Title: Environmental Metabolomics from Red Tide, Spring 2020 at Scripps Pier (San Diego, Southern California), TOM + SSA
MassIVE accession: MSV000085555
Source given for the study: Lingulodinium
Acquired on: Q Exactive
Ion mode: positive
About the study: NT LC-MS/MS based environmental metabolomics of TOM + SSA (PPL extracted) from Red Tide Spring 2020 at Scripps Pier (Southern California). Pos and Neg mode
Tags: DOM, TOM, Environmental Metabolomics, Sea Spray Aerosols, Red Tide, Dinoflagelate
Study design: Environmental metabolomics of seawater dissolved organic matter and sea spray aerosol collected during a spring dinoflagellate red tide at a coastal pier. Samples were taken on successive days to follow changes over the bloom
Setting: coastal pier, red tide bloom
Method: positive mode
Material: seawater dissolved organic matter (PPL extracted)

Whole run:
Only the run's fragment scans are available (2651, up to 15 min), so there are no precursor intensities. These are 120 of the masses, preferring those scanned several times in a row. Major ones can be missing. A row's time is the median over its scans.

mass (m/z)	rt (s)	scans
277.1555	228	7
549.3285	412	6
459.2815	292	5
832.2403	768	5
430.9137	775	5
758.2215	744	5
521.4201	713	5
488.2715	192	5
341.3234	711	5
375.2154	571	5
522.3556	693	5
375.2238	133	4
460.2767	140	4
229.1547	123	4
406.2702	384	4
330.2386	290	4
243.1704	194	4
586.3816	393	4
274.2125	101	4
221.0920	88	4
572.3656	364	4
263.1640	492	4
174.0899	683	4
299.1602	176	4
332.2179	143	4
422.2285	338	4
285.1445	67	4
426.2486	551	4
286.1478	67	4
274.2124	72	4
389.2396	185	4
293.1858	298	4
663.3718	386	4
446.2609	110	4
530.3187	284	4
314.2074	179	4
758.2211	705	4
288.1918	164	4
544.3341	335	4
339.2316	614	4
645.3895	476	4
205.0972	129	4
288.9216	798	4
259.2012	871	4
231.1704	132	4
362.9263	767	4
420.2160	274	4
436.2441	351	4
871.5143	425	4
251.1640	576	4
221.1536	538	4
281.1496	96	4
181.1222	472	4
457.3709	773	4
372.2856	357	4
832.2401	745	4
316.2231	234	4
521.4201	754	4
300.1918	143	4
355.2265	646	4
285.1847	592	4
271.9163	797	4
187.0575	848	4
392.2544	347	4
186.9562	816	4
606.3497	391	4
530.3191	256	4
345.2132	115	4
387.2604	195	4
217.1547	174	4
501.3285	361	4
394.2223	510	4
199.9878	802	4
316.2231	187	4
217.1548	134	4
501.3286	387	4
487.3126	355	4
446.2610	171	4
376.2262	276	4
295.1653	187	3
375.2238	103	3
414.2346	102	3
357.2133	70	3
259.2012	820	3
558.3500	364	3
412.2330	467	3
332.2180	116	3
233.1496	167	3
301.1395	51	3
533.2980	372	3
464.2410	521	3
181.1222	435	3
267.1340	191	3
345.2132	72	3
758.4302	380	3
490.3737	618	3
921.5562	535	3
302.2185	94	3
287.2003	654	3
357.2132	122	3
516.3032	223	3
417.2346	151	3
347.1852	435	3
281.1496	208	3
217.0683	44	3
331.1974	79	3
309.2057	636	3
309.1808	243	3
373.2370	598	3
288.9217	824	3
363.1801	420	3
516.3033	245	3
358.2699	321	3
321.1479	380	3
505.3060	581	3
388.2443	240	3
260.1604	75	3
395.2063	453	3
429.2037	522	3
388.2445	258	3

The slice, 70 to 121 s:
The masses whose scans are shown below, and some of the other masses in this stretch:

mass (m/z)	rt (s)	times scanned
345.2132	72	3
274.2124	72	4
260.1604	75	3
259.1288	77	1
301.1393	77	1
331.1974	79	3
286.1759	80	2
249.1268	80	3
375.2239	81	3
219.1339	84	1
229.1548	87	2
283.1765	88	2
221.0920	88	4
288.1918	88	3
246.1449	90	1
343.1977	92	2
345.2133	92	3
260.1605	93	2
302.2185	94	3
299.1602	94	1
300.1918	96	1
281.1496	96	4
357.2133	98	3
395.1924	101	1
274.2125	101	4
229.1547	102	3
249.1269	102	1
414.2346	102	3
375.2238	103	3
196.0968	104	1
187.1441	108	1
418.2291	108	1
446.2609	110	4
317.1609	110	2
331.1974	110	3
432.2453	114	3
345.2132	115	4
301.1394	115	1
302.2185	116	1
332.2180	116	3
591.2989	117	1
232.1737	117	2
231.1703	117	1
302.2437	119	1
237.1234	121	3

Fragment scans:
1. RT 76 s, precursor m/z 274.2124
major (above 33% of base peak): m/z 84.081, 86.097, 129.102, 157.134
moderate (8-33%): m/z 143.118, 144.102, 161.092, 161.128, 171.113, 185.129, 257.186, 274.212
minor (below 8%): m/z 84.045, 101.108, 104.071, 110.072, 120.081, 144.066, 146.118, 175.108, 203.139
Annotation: Ion C13H28N3O3+, likely [M+H]+ of C13H27N3O3; structure open.
Peak formulas, by exact mass:
- 84.045: C4H6NO+
- 84.081: C5H10N+
- 86.097: C5H12N+
- 104.071: C4H10NO2+
- 143.118: C7H15N2O+
- 144.066: C6H10NO3+
- 144.102: C7H14NO2+
- 157.134: C8H17N2O+
- 161.092: C6H13N2O3+
- 161.128: C7H17N2O2+
- 171.113: C8H15N2O2+
- 185.129: C9H17N2O2+ (loss of C4H11NO)
- 257.186: C13H25N2O3+ (loss of NH3)
- 274.212: C13H28N3O3+ precursor

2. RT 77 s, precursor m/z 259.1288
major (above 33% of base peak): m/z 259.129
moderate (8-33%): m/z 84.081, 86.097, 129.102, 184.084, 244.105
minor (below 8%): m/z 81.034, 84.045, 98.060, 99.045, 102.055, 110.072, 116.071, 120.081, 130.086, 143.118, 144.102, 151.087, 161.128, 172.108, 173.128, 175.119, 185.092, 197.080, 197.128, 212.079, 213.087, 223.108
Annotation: Ion C11H19N2O5+, likely [M+H]+ of C11H18N2O5; structure open. Likely class: Carboxylic acids and derivatives.
Peak formulas, by exact mass:
- 81.034: C5H5O+
- 84.045: C4H6NO+
- 84.081: C5H10N+
- 86.097: C5H12N+
- 98.060: C5H8NO+
- 99.045: C5H7O2+
- 102.055: C4H8NO2+
- 116.071: C5H10NO2+
- 130.086: C6H12NO2+
- 143.118: C7H15N2O+
- 144.102: C7H14NO2+
- 151.087: C8H11N2O+
- 161.128: C7H17N2O2+ (loss of C4H2O3)
- 173.128: C8H17N2O2+ (loss of C3H2O3)
- 184.084: C8H12N2O3+•
- 185.092: C8H13N2O3+ (loss of C3H6O2)
- 197.080: C10H13O4+ (loss of CH6N2O)
- 197.128: C10H17N2O2+ (loss of CH2O3)
- 212.079: C9H12N2O4+•
- 213.087: C9H13N2O4+ (loss of C2H6O)
- 223.108: C11H15N2O3+ (loss of 2 H2O)
- 244.105: C10H16N2O5+•
- 259.129: C11H19N2O5+ precursor

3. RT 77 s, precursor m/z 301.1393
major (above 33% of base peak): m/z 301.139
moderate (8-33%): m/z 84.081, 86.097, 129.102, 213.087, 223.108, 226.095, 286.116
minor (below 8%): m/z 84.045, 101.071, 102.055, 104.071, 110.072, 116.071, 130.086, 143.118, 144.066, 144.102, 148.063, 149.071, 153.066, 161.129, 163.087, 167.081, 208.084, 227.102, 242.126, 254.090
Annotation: Ion C13H21N2O6+, likely [M+H]+ of C13H20N2O6; structure open.
Peak formulas, by exact mass:
- 84.045: C4H6NO+
- 84.081: C5H10N+
- 86.097: C5H12N+
- 101.071: C4H9N2O+
- 102.055: C4H8NO2+
- 104.071: C4H10NO2+
- 116.071: C5H10NO2+
- 130.086: C6H12NO2+
- 143.118: C7H15N2O+
- 144.066: C6H10NO3+
- 144.102: C7H14NO2+
- 148.063: C8H8N2O+•
- 149.071: C8H9N2O+
- 153.066: C7H9N2O2+
- 161.129: C7H17N2O2+
- 163.087: C9H11N2O+
- 167.081: C8H11N2O2+
- 208.084: C10H12N2O3+•
- 213.087: C9H13N2O4+ (loss of C4H8O2)
- 223.108: C11H15N2O3+ (loss of C2H6O3)
- 226.095: C10H14N2O4+•
- 227.102: C10H15N2O4+ (loss of C3H6O2)
- 286.116: C12H18N2O6+•
- 301.139: C13H21N2O6+ precursor

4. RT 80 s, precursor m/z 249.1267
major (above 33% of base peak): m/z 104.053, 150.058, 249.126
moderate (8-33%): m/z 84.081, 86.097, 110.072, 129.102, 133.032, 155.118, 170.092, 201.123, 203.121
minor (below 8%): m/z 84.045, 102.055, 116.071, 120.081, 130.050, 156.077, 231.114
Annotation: Ion C10H21N2O3S+, likely [M+H]+ of C10H20N2O3S; structure open. Likely class: Carboxylic acids and derivatives.
Peak formulas, by exact mass:
- 84.045: C4H6NO+
- 84.081: C5H10N+
- 86.097: C5H12N+
- 104.053: C4H10NS+
- 116.071: C5H10NO2+
- 133.032: C5H9O2S+
- 150.058: C5H12NO2S+ (loss of C5H9NO)
- 155.118: C8H15N2O+ (loss of C2H6O2S)
- 201.123: C9H17N2O3+ (loss of CH4S)
- 203.121: C9H19N2OS+ (loss of CH2O2)
- 249.126: C10H21N2O3S+ precursor

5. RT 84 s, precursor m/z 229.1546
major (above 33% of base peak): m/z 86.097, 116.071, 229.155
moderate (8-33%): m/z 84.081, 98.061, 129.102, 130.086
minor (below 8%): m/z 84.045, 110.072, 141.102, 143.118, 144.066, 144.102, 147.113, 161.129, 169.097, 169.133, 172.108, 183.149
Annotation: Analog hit: Leu-Glu | CC(C)CC(N)C(=O)NC(CCC(=O)O)C(=O)O | [M+H]+ | delta -31.9898 | -O2. Likely C11H20N2O3, observed as [M+H]+. The formula is firmer than the structure.
Peak formulas, by exact mass:
- 84.045: C4H6NO+
- 84.081: C5H10N+
- 86.097: C5H12N+
- 98.061: C5H8NO+
- 116.071: C5H10NO2+
- 130.086: C6H12NO2+ (loss of C5H9NO)
- 143.118: C7H15N2O+ (loss of C4H6O2)
- 147.113: C6H15N2O2+ (loss of C5H6O)
- 183.149: C10H19N2O+ (loss of CH2O2)
- 229.155: C11H21N2O3+ precursor

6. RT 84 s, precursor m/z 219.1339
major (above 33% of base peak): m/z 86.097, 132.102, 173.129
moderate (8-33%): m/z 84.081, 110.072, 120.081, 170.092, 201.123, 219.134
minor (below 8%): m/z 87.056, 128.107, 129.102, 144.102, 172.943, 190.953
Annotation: Ion C9H19N2O4+, likely [M+H]+ of C9H18N2O4; structure open.
Peak formulas, by exact mass:
- 84.081: C5H10N+
- 86.097: C5H12N+
- 87.056: C3H7N2O+
- 128.107: C7H14NO+ (loss of C2H5NO3)
- 132.102: C6H14NO2+ (loss of C3H5NO2)
- 144.102: C7H14NO2+ (loss of C2H5NO2)
- 173.129: C8H17N2O2+ (loss of CH2O2)
- 201.123: C9H17N2O3+ (loss of H2O)
- 219.134: C9H19N2O4+ precursor

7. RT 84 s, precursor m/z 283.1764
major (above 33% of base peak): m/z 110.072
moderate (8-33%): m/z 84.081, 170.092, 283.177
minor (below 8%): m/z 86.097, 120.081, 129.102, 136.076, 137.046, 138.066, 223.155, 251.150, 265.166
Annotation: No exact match. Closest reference: Histidinyl-Leucine, CC(C)CC(NC(=O)C(N)Cc1c[nH]cn1)C(=O)O ([M+H]+ 269.1608), shifted by +14.0157 (+CH2). So [M+H]+ of C13H22N4O3. Probably one more CH2 (methylated form or homolog); the site is not known. The scaffold is a hypothesis.
Peak formulas, by exact mass:
- 84.081: C5H10N+
- 86.097: C5H12N+
- 110.072: C5H8N3+
- 136.076: C8H10NO+
- 137.046: C5H5N4O+
- 138.066: C6H8N3O+
- 170.092: C7H12N3O2+
- 223.155: C11H19N4O+ (loss of C2H4O2)
- 251.150: C12H19N4O2+ (loss of CH4O)
- 265.166: C13H21N4O2+ (loss of H2O)
- 283.177: C13H23N4O3+ precursor

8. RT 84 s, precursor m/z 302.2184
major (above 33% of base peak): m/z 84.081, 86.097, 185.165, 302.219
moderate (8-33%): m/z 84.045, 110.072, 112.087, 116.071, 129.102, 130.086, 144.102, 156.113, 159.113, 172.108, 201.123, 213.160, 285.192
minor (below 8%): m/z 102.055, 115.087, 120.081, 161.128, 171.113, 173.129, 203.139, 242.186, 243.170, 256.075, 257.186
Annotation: Ion C13H28N5O3+, likely [M+H]+ of C13H27N5O3; structure open. Likely class: Carboxylic acids and derivatives.
Peak formulas, by exact mass:
- 84.045: C4H6NO+
- 84.081: C5H10N+
- 86.097: C5H12N+
- 102.055: C4H8NO2+
- 110.072: C5H8N3+
- 112.087: C5H10N3+
- 115.087: C5H11N2O+
- 116.071: C5H10NO2+
- 130.086: C6H12NO2+
- 144.102: C7H14NO2+
- 156.113: C7H14N3O+
- 159.113: C7H15N2O2+
- 161.128: C7H17N2O2+
- 171.113: C8H15N2O2+
- 172.108: C7H14N3O2+
- 173.129: C8H17N2O2+
- 185.165: C10H21N2O+
- 201.123: C9H17N2O3+
- 203.139: C9H19N2O3+ (loss of C4H9N3)
- 213.160: C11H21N2O2+ (loss of C2H7N3O)
- 242.186: C12H24N3O2+ (loss of CH4N2O)
- 243.170: C12H23N2O3+ (loss of CH5N3)
- 285.192: C13H25N4O3+ (loss of NH3)
- 302.219: C13H28N5O3+ precursor

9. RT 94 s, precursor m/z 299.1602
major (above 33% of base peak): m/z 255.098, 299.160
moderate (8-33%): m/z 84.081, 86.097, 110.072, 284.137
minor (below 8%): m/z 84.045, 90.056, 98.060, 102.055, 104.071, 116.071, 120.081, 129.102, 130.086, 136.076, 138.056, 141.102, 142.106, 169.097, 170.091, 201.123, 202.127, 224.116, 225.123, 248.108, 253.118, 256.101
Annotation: Ion formula probably C14H23N2O5+. Another ion of the same compound would help confirm this.
Peak formulas, by exact mass:
- 84.045: C4H6NO+
- 84.081: C5H10N+
- 86.097: C5H12N+
- 90.056: C3H8NO2+
- 98.060: C5H8NO+
- 102.055: C4H8NO2+
- 104.071: C4H10NO2+
- 116.071: C5H10NO2+
- 130.086: C6H12NO2+
- 136.076: C8H10NO+
- 138.056: C7H8NO2+
- 141.102: C7H13N2O+
- 169.097: C8H13N2O2+
- 201.123: C9H17N2O3+ (loss of C5H6O2)
- 224.116: C11H16N2O3+•
- 225.123: C11H17N2O3+ (loss of C3H6O2)
- 253.118: C12H17N2O4+ (loss of C2H6O)
- 255.098: C11H15N2O5+ (loss of C3H8)
- 284.137: C13H20N2O5+•
- 299.160: C14H23N2O5+ precursor

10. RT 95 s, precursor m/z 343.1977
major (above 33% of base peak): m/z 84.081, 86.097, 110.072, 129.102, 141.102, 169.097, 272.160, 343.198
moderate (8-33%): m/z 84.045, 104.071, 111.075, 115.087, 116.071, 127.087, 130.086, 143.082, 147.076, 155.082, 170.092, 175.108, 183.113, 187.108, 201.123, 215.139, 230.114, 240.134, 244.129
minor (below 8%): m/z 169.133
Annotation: Ion formula probably C15H27N4O5+.
Peak formulas, by exact mass:
- 84.045: C4H6NO+
- 84.081: C5H10N+
- 86.097: C5H12N+
- 104.071: C4H10NO2+
- 110.072: C5H8N3+
- 115.087: C5H11N2O+
- 116.071: C5H10NO2+
- 127.087: C6H11N2O+
- 130.086: C6H12NO2+
- 141.102: C7H13N2O+
- 143.082: C6H11N2O2+
- 147.076: C5H11N2O3+
- 155.082: C7H11N2O2+
- 169.097: C8H13N2O2+
- 169.133: C9H17N2O+
- 170.092: C7H12N3O2+
- 175.108: C7H15N2O3+
- 183.113: C9H15N2O2+
- 187.108: C8H15N2O3+
- 201.123: C9H17N2O3+
- 215.139: C10H19N2O3+
- 230.114: C9H16N3O4+
- 240.134: C11H18N3O3+
- 244.129: C10H18N3O4+ (loss of C5H9NO)
- 272.160: C12H22N3O4+ (loss of C3H5NO)
- 343.198: C15H27N4O5+ precursor

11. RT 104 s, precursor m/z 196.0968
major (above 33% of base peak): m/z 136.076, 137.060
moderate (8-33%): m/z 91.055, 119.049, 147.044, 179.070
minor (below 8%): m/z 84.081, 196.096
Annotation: C10H13NO3, seen as [M+H]+. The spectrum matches Tyrosine methyl ester, COC(=O)C(N)Cc1ccc(O)cc1 (MSI level 2). Compound class: Organic acids and derivatives > Carboxylic acids and derivatives.
Peak formulas, by exact mass:
- 91.055: C7H7+ benzyl/tropylium
- 119.049: C8H7O+ (loss of C2H7NO2)
- 136.076: C8H10NO+ tyrosine immonium
- 137.060: C8H9O2+ (loss of C2H5NO)
- 147.044: C9H7O2+
- 179.070: C10H11O3+ (loss of NH3)
- 196.096: C10H14NO3+ precursor

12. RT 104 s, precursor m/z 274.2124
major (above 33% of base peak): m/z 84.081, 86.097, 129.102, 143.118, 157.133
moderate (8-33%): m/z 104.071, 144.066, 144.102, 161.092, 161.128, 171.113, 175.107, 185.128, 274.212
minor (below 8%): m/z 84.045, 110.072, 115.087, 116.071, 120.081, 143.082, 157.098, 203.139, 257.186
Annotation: Ion C13H28N3O3+, likely [M+H]+ of C13H27N3O3; structure open. Likely class: Carboxylic acids and derivatives.
Peak formulas, by exact mass:
- 84.045: C4H6NO+
- 84.081: C5H10N+
- 86.097: C5H12N+
- 104.071: C4H10NO2+
- 115.087: C5H11N2O+
- 143.118: C7H15N2O+
- 144.066: C6H10NO3+
- 144.102: C7H14NO2+
- 157.133: C8H17N2O+
- 161.092: C6H13N2O3+
- 161.128: C7H17N2O2+
- 171.113: C8H15N2O2+
- 175.107: C7H15N2O3+ (loss of C6H13N)
- 185.128: C9H17N2O2+ (loss of C4H11NO)
- 274.212: C13H28N3O3+ precursor

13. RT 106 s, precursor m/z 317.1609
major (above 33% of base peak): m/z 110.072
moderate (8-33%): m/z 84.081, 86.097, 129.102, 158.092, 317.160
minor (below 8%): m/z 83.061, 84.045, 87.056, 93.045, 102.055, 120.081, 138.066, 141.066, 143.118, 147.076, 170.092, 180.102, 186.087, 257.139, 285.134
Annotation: Ion C16H21N4O3+, likely [M+H]+ of C16H20N4O3; structure open.
Structure candidates for C16H20N4O3 [M+H]+, most likely first:
- COC(=O)C(Cc1ccccc1)NC(=O)C(N)Cc1cnc[nH]1 (in silico): 12%
- something else: 88%
Peak formulas, by exact mass:
- 83.061: C4H7N2+
- 84.045: C4H6NO+
- 84.081: C5H10N+
- 86.097: C5H12N+
- 102.055: C4H8NO2+
- 110.072: C5H8N3+
- 141.066: C6H9N2O2+
- 143.118: C7H15N2O+
- 147.076: C5H11N2O3+
- 158.092: C6H12N3O2+
- 170.092: C7H12N3O2+
- 186.087: C7H12N3O3+
- 257.139: C14H17N4O+ (loss of C2H4O2)
- 317.160: C16H21N4O3+ precursor

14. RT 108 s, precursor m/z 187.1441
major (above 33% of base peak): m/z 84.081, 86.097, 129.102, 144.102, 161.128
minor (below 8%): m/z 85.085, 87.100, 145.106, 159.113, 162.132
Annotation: Composition C9H19N2O2+; not identified further.
Peak formulas, by exact mass:
- 84.081: C5H10N+
- 86.097: C5H12N+
- 144.102: C7H14NO2+ (loss of C2H5N)
- 159.113: C7H15N2O2+ (loss of C2H4)
- 161.128: C7H17N2O2+ (loss of C2H2)

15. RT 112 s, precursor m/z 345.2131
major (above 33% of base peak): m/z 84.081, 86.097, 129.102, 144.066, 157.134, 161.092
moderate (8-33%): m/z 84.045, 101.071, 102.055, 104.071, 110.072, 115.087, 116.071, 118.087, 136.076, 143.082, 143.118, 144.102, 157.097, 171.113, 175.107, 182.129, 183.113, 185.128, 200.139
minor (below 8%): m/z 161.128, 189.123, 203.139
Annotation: Ion C15H29N4O5+, likely [M+H]+ of C15H28N4O5; structure open.
Peak formulas, by exact mass:
- 84.045: C4H6NO+
- 84.081: C5H10N+
- 86.097: C5H12N+
- 101.071: C4H9N2O+
- 102.055: C4H8NO2+
- 104.071: C4H10NO2+
- 110.072: C5H8N3+
- 115.087: C5H11N2O+
- 116.071: C5H10NO2+
- 118.087: C5H12NO2+
- 136.076: C8H10NO+
- 143.082: C6H11N2O2+
- 143.118: C7H15N2O+
- 144.066: C6H10NO3+
- 144.102: C7H14NO2+
- 157.097: C7H13N2O2+
- 157.134: C8H17N2O+
- 161.092: C6H13N2O3+
- 161.128: C7H17N2O2+
- 171.113: C8H15N2O2+
- 175.107: C7H15N2O3+
- 182.129: C9H16N3O+
- 183.113: C9H15N2O2+
- 185.128: C9H17N2O2+
- 189.123: C8H17N2O3+
- 200.139: C9H18N3O2+
- 203.139: C9H19N2O3+

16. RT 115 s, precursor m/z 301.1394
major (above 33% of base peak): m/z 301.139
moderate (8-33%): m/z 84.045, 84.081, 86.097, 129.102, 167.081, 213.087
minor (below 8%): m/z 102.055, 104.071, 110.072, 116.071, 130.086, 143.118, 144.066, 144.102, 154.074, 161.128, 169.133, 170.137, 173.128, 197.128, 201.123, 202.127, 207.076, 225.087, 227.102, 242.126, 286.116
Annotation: Ion formula probably C13H21N2O6+.
Peak formulas, by exact mass:
- 84.045: C4H6NO+
- 84.081: C5H10N+
- 86.097: C5H12N+
- 102.055: C4H8NO2+
- 104.071: C4H10NO2+
- 116.071: C5H10NO2+
- 130.086: C6H12NO2+
- 143.118: C7H15N2O+
- 144.066: C6H10NO3+
- 144.102: C7H14NO2+
- 154.074: C7H10N2O2+•
- 161.128: C7H17N2O2+
- 167.081: C8H11N2O2+
- 169.133: C9H17N2O+
- 173.128: C8H17N2O2+
- 197.128: C10H17N2O2+
- 201.123: C9H17N2O3+
- 207.076: C10H11N2O3+
- 213.087: C9H13N2O4+ (loss of C4H8O2)
- 225.087: C10H13N2O4+ (loss of C3H8O2)
- 227.102: C10H15N2O4+ (loss of C3H6O2)
- 242.126: C11H18N2O4+•
- 286.116: C12H18N2O6+•
- 301.139: C13H21N2O6+ precursor

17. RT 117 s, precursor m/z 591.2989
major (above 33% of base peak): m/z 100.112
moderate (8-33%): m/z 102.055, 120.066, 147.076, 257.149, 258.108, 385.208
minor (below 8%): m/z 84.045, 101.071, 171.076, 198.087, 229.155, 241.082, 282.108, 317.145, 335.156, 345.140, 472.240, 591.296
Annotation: Candidate ion formulas, none certain: C24H43N6O11+, score 0.21. Small ions: 147.076 C5H11N2O3+, 102.055 C4H8NO2+, 101.071 C4H9N2O+, 100.112 C6H14N+, 84.045 C4H6NO+.

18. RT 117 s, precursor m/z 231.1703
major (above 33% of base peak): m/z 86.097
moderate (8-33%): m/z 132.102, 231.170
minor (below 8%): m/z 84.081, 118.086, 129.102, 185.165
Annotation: Tentatively H-Ile-Val-OH, CCC(C)C(N)C(=O)NC(C(=O)O)C(C)C or a related isomer (C11H22N2O3, [M+H]+). Likely class: Carboxylic acids and derivatives.
Peak formulas, by exact mass:
- 84.081: C5H10N+
- 86.097: C5H12N+
- 132.102: C6H14NO2+ (loss of C5H9NO)
- 185.165: C10H21N2O+ (loss of CH2O2)
- 231.170: C11H23N2O3+ precursor

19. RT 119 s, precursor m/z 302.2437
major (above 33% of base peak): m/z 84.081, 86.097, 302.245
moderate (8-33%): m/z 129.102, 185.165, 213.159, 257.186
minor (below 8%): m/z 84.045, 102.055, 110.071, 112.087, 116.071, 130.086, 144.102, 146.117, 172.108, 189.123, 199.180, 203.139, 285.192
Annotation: Ion C15H32N3O3+, likely [M+H]+ of C15H31N3O3; structure open.
Peak formulas, by exact mass:
- 84.045: C4H6NO+
- 84.081: C5H10N+
- 86.097: C5H12N+
- 110.071: C5H8N3+
- 116.071: C5H10NO2+
- 146.117: C7H16NO2+
- 172.108: C7H14N3O2+
- 185.165: C10H21N2O+
- 189.123: C8H17N2O3+
- 199.180: C11H23N2O+
- 213.159: C11H21N2O2+ (loss of C4H11NO)
- 257.186: C13H25N2O3+ (loss of C2H7N)
- 302.245: C15H32N3O3+ precursor

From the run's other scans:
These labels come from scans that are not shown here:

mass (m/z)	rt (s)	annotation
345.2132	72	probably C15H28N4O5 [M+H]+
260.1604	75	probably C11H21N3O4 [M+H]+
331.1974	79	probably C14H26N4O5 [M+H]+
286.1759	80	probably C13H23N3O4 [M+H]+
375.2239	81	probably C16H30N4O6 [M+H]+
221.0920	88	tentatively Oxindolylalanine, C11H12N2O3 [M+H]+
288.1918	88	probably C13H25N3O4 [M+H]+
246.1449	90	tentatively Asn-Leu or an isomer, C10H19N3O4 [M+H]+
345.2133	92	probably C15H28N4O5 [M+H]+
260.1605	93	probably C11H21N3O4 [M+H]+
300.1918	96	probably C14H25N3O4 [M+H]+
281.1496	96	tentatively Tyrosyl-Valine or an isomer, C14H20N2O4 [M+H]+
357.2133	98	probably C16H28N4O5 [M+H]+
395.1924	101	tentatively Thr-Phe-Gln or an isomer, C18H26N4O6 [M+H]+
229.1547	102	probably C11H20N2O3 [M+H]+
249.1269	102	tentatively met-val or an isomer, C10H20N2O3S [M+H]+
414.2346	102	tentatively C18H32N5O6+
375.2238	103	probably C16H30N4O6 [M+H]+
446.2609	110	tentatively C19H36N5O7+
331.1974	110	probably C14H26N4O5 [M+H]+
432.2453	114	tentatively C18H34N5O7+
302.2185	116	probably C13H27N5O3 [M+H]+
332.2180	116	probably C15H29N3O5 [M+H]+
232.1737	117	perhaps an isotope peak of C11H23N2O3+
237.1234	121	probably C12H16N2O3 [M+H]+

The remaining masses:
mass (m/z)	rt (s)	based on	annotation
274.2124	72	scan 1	probably C13H27N3O3 [M+H]+
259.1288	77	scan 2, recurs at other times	probably C11H18N2O5 [M+H]+ (perhaps background, or a peak's tail)
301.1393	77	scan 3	probably C13H20N2O6 [M+H]+
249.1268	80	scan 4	probably C10H20N2O3S [M+H]+
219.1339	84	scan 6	probably C9H18N2O4 [M+H]+
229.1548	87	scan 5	probably C11H20N2O3 [M+H]+
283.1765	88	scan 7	probably C13H22N4O3 [M+H]+
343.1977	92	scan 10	tentatively C15H27N4O5+
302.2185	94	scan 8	probably C13H27N5O3 [M+H]+
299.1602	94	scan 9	tentatively C14H23N2O5+
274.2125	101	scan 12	probably C13H27N3O3 [M+H]+
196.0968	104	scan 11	putatively Tyrosine methyl ester, C10H13NO3 [M+H]+
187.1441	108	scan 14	C9H19N2O2+
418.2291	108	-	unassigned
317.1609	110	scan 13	probably C16H20N4O3 [M+H]+
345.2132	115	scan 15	probably C15H28N4O5 [M+H]+
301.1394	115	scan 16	tentatively C13H21N2O6+
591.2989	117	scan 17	unassigned
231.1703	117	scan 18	tentatively H-Ile-Val-OH or an isomer, C11H22N2O3 [M+H]+
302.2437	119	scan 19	probably C15H31N3O3 [M+H]+